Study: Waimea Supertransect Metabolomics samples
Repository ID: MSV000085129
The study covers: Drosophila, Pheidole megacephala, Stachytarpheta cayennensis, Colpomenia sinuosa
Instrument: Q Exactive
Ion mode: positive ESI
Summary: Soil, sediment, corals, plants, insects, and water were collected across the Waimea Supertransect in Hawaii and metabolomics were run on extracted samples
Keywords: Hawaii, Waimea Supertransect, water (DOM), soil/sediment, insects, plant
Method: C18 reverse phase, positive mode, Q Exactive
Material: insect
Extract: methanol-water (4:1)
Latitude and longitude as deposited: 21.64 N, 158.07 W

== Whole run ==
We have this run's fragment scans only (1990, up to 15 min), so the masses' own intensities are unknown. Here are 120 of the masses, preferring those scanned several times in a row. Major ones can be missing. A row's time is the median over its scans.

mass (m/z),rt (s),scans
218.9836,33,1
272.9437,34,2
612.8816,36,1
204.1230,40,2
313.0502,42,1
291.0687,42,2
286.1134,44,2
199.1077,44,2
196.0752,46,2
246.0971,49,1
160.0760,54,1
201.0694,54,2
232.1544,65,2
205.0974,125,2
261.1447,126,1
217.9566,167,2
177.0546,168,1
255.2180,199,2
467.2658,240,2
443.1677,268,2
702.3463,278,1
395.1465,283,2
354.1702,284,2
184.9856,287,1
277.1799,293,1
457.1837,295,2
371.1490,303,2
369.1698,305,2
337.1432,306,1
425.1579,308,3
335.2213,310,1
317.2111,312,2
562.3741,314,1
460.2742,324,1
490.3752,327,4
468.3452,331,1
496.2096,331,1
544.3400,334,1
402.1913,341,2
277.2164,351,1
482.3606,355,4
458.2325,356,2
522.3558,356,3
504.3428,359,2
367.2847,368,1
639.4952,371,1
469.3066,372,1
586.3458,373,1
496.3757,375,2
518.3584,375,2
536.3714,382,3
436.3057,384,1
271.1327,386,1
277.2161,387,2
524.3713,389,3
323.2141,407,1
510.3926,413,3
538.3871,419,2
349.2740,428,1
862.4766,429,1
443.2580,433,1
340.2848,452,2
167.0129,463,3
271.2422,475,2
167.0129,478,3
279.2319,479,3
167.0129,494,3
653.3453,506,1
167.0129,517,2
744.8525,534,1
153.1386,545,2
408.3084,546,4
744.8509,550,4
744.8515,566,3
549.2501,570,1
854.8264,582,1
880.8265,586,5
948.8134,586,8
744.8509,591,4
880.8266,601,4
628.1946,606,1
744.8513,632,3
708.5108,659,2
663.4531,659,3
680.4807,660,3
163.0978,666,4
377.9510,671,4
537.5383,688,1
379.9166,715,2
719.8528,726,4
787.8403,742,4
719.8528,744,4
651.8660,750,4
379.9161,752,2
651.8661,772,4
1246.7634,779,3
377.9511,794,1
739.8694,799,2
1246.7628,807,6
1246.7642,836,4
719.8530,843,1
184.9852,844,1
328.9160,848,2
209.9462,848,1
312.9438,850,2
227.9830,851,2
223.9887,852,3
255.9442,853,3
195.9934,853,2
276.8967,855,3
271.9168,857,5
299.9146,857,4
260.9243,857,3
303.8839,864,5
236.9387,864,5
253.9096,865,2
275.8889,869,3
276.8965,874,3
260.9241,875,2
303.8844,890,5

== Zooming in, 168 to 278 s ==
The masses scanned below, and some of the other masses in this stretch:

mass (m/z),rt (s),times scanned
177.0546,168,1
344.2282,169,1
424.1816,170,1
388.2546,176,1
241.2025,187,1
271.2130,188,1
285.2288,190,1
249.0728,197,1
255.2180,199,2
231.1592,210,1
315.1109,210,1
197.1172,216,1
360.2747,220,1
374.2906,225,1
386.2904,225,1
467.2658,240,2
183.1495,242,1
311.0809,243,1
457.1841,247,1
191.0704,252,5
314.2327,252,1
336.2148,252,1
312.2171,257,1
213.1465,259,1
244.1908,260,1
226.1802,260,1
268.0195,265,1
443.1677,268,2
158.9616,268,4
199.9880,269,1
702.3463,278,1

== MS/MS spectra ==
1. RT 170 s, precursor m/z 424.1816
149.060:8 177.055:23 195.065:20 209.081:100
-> Likely formula C17H26O11 ([M+NH4]+, ion C17H30NO11+).
Annotated peaks:
  149.060: C9H9O2+
  177.055: C10H9O3+
  195.065: C10H11O4+
  209.081: C11H13O4+
Possible structures for C17H26O11 [M+NH4]+ (probability):
  Ipolamiide, COC(=O)C1=COC(OC2OC(CO)C(O)C(O)C2O)C2C(C)(O)CCC12O 0.29
  5,9-epi-penstemoside, COC(=O)C1=COC(OC2OC(CO)C(O)C(O)C2O)C2C(C)CC(O)C12O 0.06
  Shanzhiside methyl ester, COC(=O)C1=COC(OC2OC(CO)C(O)C(O)C2O)C2C1C(O)CC2(C)O 0.06
  other 0.59

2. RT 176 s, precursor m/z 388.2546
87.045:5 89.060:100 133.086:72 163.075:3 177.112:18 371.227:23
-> C16H34O9, seen as [M+NH4]+; assigned to Octaethylene glycol, OCCOCCOCCOCCOCCOCCOCCOCCO. Likely class: Organooxygen compounds.
Annotated peaks:
  87.045: C4H7O2+
  89.060: C4H9O2+ (*CCOCCO)
  133.086: C6H13O3+ (*CCOCCOCCO)
  177.112: C8H17O4+ (*CCOCCOCCOCCO)
  371.227: C16H35O9+ loss of NH3
Possible structures for C16H34O9 [M+NH4]+ (probability):
  Octaethylene glycol, OCCOCCOCCOCCOCCOCCOCCOCCO 0.90
  other 0.10

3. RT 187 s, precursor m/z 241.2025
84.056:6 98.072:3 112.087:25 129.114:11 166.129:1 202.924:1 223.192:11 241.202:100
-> Likely formula C12H24N4O ([M+H]+, ion C12H25N4O+).
Annotated peaks:
  84.056: C3H6N3+ loss of C9H19NO
  98.072: C4H8N3+ loss of C8H17NO
  112.087: C5H10N3+ loss of C7H15NO
  129.114: C5H13N4+ loss of C7H12O
  223.192: C12H23N4+ loss of H2O
  241.202: C12H25N4O+ (precursor)

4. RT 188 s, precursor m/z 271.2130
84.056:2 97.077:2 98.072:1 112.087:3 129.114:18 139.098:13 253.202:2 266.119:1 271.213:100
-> Ion C13H27N4O2+; neutral C13H26N4O2, RDBE 3; structure open.
Annotated peaks:
  84.056: C3H6N3+ loss of C10H21NO2
  97.077: C5H9N2+ loss of C8H18N2O2
  98.072: C4H8N3+ loss of C9H19NO2
  112.087: C5H10N3+ loss of C8H17NO2
  129.114: C5H13N4+ loss of C8H14O2
  139.098: C6H11N4+ loss of C7H16O2
  271.213: C13H27N4O2+ (precursor)

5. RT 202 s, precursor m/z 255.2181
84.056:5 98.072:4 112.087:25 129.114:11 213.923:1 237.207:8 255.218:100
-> Likely formula C13H26N4O ([M+H]+, ion C13H27N4O+).
Annotated peaks:
  84.056: C3H6N3+ loss of C10H21NO
  98.072: C4H8N3+ loss of C9H19NO
  112.087: C5H10N3+ loss of C8H17NO
  129.114: C5H13N4+ loss of C8H14O
  237.207: C13H25N4+ loss of H2O
  255.218: C13H27N4O+ (precursor)
Possible structures for C13H26N4O [M+H]+ (probability):
  CCCCCCCC(=O)NCCC1CN=C(N)N1 (in silico) 0.12
  other 0.88

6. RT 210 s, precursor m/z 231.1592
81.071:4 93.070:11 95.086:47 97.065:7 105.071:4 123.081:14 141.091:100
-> Likely formula C12H22O4 ([M+H]+, ion C12H23O4+).
Annotated peaks:
  93.070: C7H9+
  95.086: C7H11+ loss of C5H12O4
  97.065: C6H9O+ loss of C6H14O3
  123.081: C8H11O+
  141.091: C8H13O2+ loss of C4H10O2

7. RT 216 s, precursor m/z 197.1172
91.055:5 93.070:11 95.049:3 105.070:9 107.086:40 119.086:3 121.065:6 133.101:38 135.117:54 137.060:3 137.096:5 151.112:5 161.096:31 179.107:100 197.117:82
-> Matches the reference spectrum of Loliolide. Formula C11H16O3, ion [M+H]+, structure CC1(C)CC(O)CC2(C)OC(=O)C=C12.
Annotated peaks:
  91.055: C7H7+ loss of C4H10O3
  93.070: C7H9+ loss of C4H8O3
  95.049: C6H7O+ loss of C5H10O2
  105.070: C8H9+ loss of C3H8O3
  107.086: C8H11+ loss of C3H6O3
  119.086: C9H11+ loss of C2H6O3
  121.065: C8H9O+ loss of C3H8O2
  133.101: C10H13+ loss of CH2O2 + H2O
  135.117: C10H15+ loss of CH2O3
  137.060: C8H9O2+ loss of C3H8O
  137.096: C9H13O+ loss of C2H4O2
  151.112: C10H15O+ loss of CH2O2
  161.096: C11H13O+ loss of 2 H2O
  179.107: C11H15O2+ loss of H2O
  197.117: C11H17O3+ (precursor)

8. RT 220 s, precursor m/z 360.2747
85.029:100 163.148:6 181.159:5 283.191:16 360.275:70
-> Lipid: CAR 12:0;O (C19H37NO5, [M+H]+).
Annotated peaks:
  85.029: C4H5O2+
  163.148: C12H19+
  181.159: C12H21O+ loss of C7H17NO4
  283.191: C16H27O4+
  360.275: C19H38NO5+ (precursor)

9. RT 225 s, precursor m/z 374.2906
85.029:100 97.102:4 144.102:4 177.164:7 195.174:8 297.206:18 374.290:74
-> Lipid: CAR 13:0;O (C20H39NO5, [M+H]+).
Annotated peaks:
  85.029: C4H5O2+
  97.102: C7H13+
  177.164: C13H21+
  195.174: C13H23O+ loss of C7H17NO4
  297.206: C17H29O4+
  374.290: C20H40NO5+ (precursor)

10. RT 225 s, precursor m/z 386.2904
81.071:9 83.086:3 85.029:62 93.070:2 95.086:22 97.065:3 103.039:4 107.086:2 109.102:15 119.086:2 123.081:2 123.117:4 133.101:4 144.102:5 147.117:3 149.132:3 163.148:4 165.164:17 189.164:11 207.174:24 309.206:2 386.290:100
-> CAR 14:1;O, C21H39NO5, [M+H]+; acylcarnitine by its class-specific fragments. The places of the oxygens and of any double bond are not determined.
Annotated peaks:
  81.071: C6H9+
  83.086: C6H11+
  85.029: C4H5O2+
  95.086: C7H11+
  97.065: C6H9O+
  103.039: C4H7O3+
  109.102: C8H13+
  123.117: C9H15+
  133.101: C10H13+
  144.102: C7H14NO2+
  147.117: C11H15+
  149.132: C11H17+
  163.148: C12H19+
  165.164: C12H21+
  189.164: C14H21+
  207.174: C14H23O+ loss of C7H17NO4
  386.290: C21H40NO5+ (precursor)

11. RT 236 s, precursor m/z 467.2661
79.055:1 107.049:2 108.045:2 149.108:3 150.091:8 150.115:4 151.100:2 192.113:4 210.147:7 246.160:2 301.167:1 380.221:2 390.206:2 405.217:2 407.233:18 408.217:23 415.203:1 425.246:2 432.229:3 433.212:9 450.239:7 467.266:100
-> Ion formula probably C26H35N4O4+. A better scan would help confirm this.
Annotated peaks:
  79.055: C6H7+
  107.049: C7H7O+
  108.045: C6H6NO+
  149.108: C9H13N2+
  150.091: C9H12NO+
  150.115: C9H14N2+•
  192.113: C10H14N3O+
  210.147: C10H18N4O+•
  246.160: C14H20N3O+
  301.167: C16H21N4O2+ loss of C10H14O2
  405.217: C25H29N2O3+ loss of CH6N2O
  407.233: C25H31N2O3+ loss of CH4N2O
  408.217: C25H30NO4+ loss of CH5N3
  425.246: C25H33N2O4+ loss of CH2N2
  432.229: C26H30N3O3+ loss of H2O + NH3
  450.239: C26H32N3O4+ loss of NH3
  467.266: C26H35N4O4+ (precursor)

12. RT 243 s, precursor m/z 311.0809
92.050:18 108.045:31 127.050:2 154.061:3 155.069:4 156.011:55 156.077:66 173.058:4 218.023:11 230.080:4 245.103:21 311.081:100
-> [M+H]+ of Sulfadimethoxine (C12H14N4O4S); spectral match. COc1cc(NS(=O)(=O)c2ccc(N)cc2)nc(OC)n1.
Annotated peaks:
  92.050: C6H6N+ (*c1ccc(N)cc1)
  108.045: C6H6NO+
  127.050: C5H7N2O2+ loss of C7H8N2O2S
  154.061: C6H8N3O2+ (*Nc1cc(OC)nc(OC)n1)
  156.011: C6H6NO2S+ (*S(=O)(=O)c1ccc(N)cc1)
  156.077: C6H10N3O2+ (*Nc1cc(OC)nc(OC)n1)
  218.023: C6H8N3O4S+ (*S(=O)(=O)Nc1cc(OC)nc(OC)n1)
  245.103: C12H13N4O2+ loss of H2O2S
  311.081: C12H15N4O4S+ (precursor)

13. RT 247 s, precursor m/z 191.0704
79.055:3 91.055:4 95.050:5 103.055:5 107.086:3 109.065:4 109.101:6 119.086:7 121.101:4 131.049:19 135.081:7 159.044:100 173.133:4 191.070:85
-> The ion is C11H11O3+.
Annotated peaks:
  91.055: C7H7+ loss of C4H4O3
  95.050: C6H7O+ loss of C5H4O2
  103.055: C8H7+ loss of C3H4O3
  109.065: C7H9O+ loss of C4H2O2
  119.086: C9H11+ loss of C2O3
  131.049: C9H7O+ loss of C2H4O2
  135.081: C9H11O+ loss of C2O2
  159.044: C10H7O2+ loss of CH4O
  191.070: C11H11O3+ (precursor)

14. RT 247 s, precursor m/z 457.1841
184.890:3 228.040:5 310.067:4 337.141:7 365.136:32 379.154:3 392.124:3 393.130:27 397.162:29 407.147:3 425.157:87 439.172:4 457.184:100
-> Ion formula probably C23H30NaO8+.
Annotated peaks:
  337.141: C19H22NaO4+ loss of C4H8O4
  365.136: C20H22NaO5+ loss of C3H8O3
  397.162: C21H26NaO6+ loss of C2H4O2
  425.157: C22H26NaO7+ loss of CH4O
  439.172: C23H28NaO7+ loss of H2O
  457.184: C23H30NaO8+ (precursor)

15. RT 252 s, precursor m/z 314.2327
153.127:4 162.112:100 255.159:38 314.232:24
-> Ion formula probably C17H32NO4+.
Annotated peaks:
  162.112: C7H16NO3+ loss of C10H16O
  255.159: C14H23O4+ loss of C3H9N
  314.232: C17H32NO4+ (precursor)

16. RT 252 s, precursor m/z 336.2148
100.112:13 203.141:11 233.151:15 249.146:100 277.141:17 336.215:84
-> Ion formula probably C17H31NNaO4+.
Annotated peaks:
  100.112: C6H14N+
  203.141: C12H20NaO+ loss of C5H11NO3
  233.151: C13H22NaO2+ loss of C4H9NO2
  249.146: C13H22NaO3+ loss of C4H9NO
  336.215: C17H31NNaO4+ (precursor)

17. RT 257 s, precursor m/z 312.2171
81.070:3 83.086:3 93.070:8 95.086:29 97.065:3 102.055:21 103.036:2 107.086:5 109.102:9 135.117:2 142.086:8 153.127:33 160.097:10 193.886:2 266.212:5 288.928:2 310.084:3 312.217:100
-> The ion is C17H30NO4+.
Annotated peaks:
  81.070: C6H9+
  83.086: C6H11+
  93.070: C7H9+
  95.086: C7H11+
  97.065: C6H9O+
  102.055: C4H8NO2+
  107.086: C8H11+
  109.102: C8H13+
  135.117: C10H15+ loss of C7H15NO4
  142.086: C7H12NO2+ loss of C10H18O2
  153.127: C10H17O+ loss of C7H13NO3
  160.097: C7H14NO3+ loss of C10H16O
  266.212: C16H28NO2+ loss of CH2O2
  312.217: C17H30NO4+ (precursor)

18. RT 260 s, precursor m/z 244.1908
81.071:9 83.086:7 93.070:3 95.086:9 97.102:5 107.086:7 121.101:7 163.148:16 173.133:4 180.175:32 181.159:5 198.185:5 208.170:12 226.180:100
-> Likely formula C13H25NO3 ([M+H]+, ion C13H26NO3+). Likely class: Fatty Acyls.
Annotated peaks:
  81.071: C6H9+ loss of C7H17NO3
  83.086: C6H11+ loss of C7H15NO3
  95.086: C7H11+ loss of C6H15NO3
  97.102: C7H13+ loss of C6H13NO3
  107.086: C8H11+
  121.101: C9H13+
  163.148: C12H19+
  173.133: C13H17+
  180.175: C12H22N+ loss of CH2O2 + H2O
  181.159: C12H21O+ loss of CH5NO2
  198.185: C12H24NO+ loss of CH2O2
  208.170: C13H22NO+ loss of 2 H2O
  226.180: C13H24NO2+ loss of H2O
Possible structures for C13H25NO3 [M+H]+ (probability):
  13-amino-13-oxotridecanoic acid, NC(=O)CCCCCCCCCCCC(=O)O (in silico) 0.21
  other 0.79

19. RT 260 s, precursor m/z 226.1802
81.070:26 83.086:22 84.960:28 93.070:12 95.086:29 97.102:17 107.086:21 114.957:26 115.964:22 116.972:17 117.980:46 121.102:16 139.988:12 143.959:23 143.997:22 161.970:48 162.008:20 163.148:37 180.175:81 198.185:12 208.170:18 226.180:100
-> Elutes with scan 18, and the two masses fit one molecule, C13H25NO3, as [M+H]+ there and [M+H-H2O]+ here. So this ion is probably C13H24NO2+.
Annotated peaks:
  81.070: C6H9+ loss of C7H15NO2
  83.086: C6H11+ loss of C7H13NO2
  93.070: C7H9+ loss of C6H15NO2
  95.086: C7H11+ loss of C6H13NO2
  97.102: C7H13+ loss of C6H11NO2
  107.086: C8H11+ loss of C5H13NO2
  121.102: C9H13+ loss of C4H11NO2
  163.148: C12H19+ loss of CH5NO2
  180.175: C12H22N+ loss of CH2O2
  198.185: C12H24NO+ loss of CO
  208.170: C13H22NO+ loss of H2O
  226.180: C13H24NO2+ (precursor)
Possible structures (probability):
  13-amino-13-oxotridecanoic acid, NC(=O)CCCCCCCCCCCC(=O)O as [M+H-H2O]+ (in silico) 0.09
  azacyclotetradecane-2,14-dione, O=C1CCCCCCCCCCCC(=O)N1 as [M+H]+ 0.05
  other 0.86

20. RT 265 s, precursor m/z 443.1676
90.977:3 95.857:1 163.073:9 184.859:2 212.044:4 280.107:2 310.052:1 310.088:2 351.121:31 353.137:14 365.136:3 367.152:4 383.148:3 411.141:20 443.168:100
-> Likely formula C22H28O8 ([M+Na]+, ion C22H28NaO8+).
Annotated peaks:
  163.073: C8H12NaO2+
  212.044: C11H9NaO3+•
  351.121: C19H20NaO5+ loss of C3H8O3
  353.137: C19H22NaO5+ loss of C3H6O3
  365.136: C20H22NaO5+ loss of C2H6O3
  367.152: C20H24NaO5+ loss of C2H4O3
  383.148: C20H24NaO6+ loss of C2H4O2
  411.141: C21H24NaO7+ loss of CH4O
  443.168: C22H28NaO8+ (precursor)

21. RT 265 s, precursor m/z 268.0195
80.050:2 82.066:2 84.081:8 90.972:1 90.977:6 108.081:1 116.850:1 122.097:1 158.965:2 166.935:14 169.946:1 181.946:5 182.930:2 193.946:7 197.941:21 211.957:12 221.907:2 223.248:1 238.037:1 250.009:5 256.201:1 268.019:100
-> Likely inorganic or metal-containing ion.

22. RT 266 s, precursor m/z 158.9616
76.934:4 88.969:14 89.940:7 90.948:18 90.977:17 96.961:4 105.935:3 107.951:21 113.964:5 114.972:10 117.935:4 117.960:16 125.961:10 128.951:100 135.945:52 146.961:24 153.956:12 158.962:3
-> Likely salt cluster ion.

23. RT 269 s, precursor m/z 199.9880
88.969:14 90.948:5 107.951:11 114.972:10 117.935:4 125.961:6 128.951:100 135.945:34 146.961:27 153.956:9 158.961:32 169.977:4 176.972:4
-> Likely inorganic or metal-containing ion.

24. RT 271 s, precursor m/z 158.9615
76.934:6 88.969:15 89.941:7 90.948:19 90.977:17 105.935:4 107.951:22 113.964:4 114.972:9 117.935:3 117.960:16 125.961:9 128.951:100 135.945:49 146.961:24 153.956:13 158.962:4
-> Likely salt cluster ion.

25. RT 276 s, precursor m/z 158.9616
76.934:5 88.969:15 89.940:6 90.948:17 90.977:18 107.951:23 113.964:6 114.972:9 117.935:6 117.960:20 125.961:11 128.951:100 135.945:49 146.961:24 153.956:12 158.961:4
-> Likely salt cluster ion.

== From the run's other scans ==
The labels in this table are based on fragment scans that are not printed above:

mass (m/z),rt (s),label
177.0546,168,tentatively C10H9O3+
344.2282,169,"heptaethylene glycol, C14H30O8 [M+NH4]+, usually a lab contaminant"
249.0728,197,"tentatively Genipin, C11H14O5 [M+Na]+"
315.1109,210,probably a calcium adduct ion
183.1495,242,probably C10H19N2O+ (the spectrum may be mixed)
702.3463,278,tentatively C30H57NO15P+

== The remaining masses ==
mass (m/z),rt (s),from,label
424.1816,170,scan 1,probably C17H26O11 [M+NH4]+
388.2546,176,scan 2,"Octaethylene glycol, C16H34O9 [M+NH4]+, usually a lab contaminant"
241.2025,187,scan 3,probably C12H24N4O [M+H]+
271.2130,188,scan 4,C13H27N4O2+
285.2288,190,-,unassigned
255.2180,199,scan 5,probably C13H26N4O [M+H]+
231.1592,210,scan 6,probably C12H22O4 [M+H]+
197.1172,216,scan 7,"putatively Loliolide, C11H16O3 [M+H]+"
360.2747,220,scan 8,"CAR 12:0;O, C19H37NO5 [M+H]+"
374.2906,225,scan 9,"CAR 13:0;O, C20H39NO5 [M+H]+"
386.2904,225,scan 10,"CAR 14:1;O, C21H39NO5 [M+H]+"
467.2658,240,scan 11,tentatively C26H35N4O4+
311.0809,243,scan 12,"putatively Sulfadimethoxine, C12H14N4O4S [M+H]+, often an added standard"
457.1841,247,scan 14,tentatively C23H30NaO8+
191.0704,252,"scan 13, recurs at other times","C11H11O3+ (perhaps background, or a peak's tail)"
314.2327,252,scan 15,tentatively C17H32NO4+
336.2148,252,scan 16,tentatively C17H31NNaO4+
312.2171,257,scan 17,C17H30NO4+
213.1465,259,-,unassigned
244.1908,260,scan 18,probably C13H25NO3 [M+H]+
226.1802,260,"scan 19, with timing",probably [M+H-H2O]+ of the molecule that gives 244.1908 (C13H25NO3)
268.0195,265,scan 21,probably an inorganic or metal-containing ion
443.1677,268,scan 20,probably C22H28O8 [M+Na]+
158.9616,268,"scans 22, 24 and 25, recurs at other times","probably a salt cluster ion (perhaps background, or a peak's tail)"
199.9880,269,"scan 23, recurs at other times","probably an inorganic or metal-containing ion (perhaps background, or a peak's tail)"

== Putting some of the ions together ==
- At 260 s, 2 masses probably come from one molecule, C13H25NO3: 244.1908 [M+H]+ and 226.1802 [M+H-H2O]+.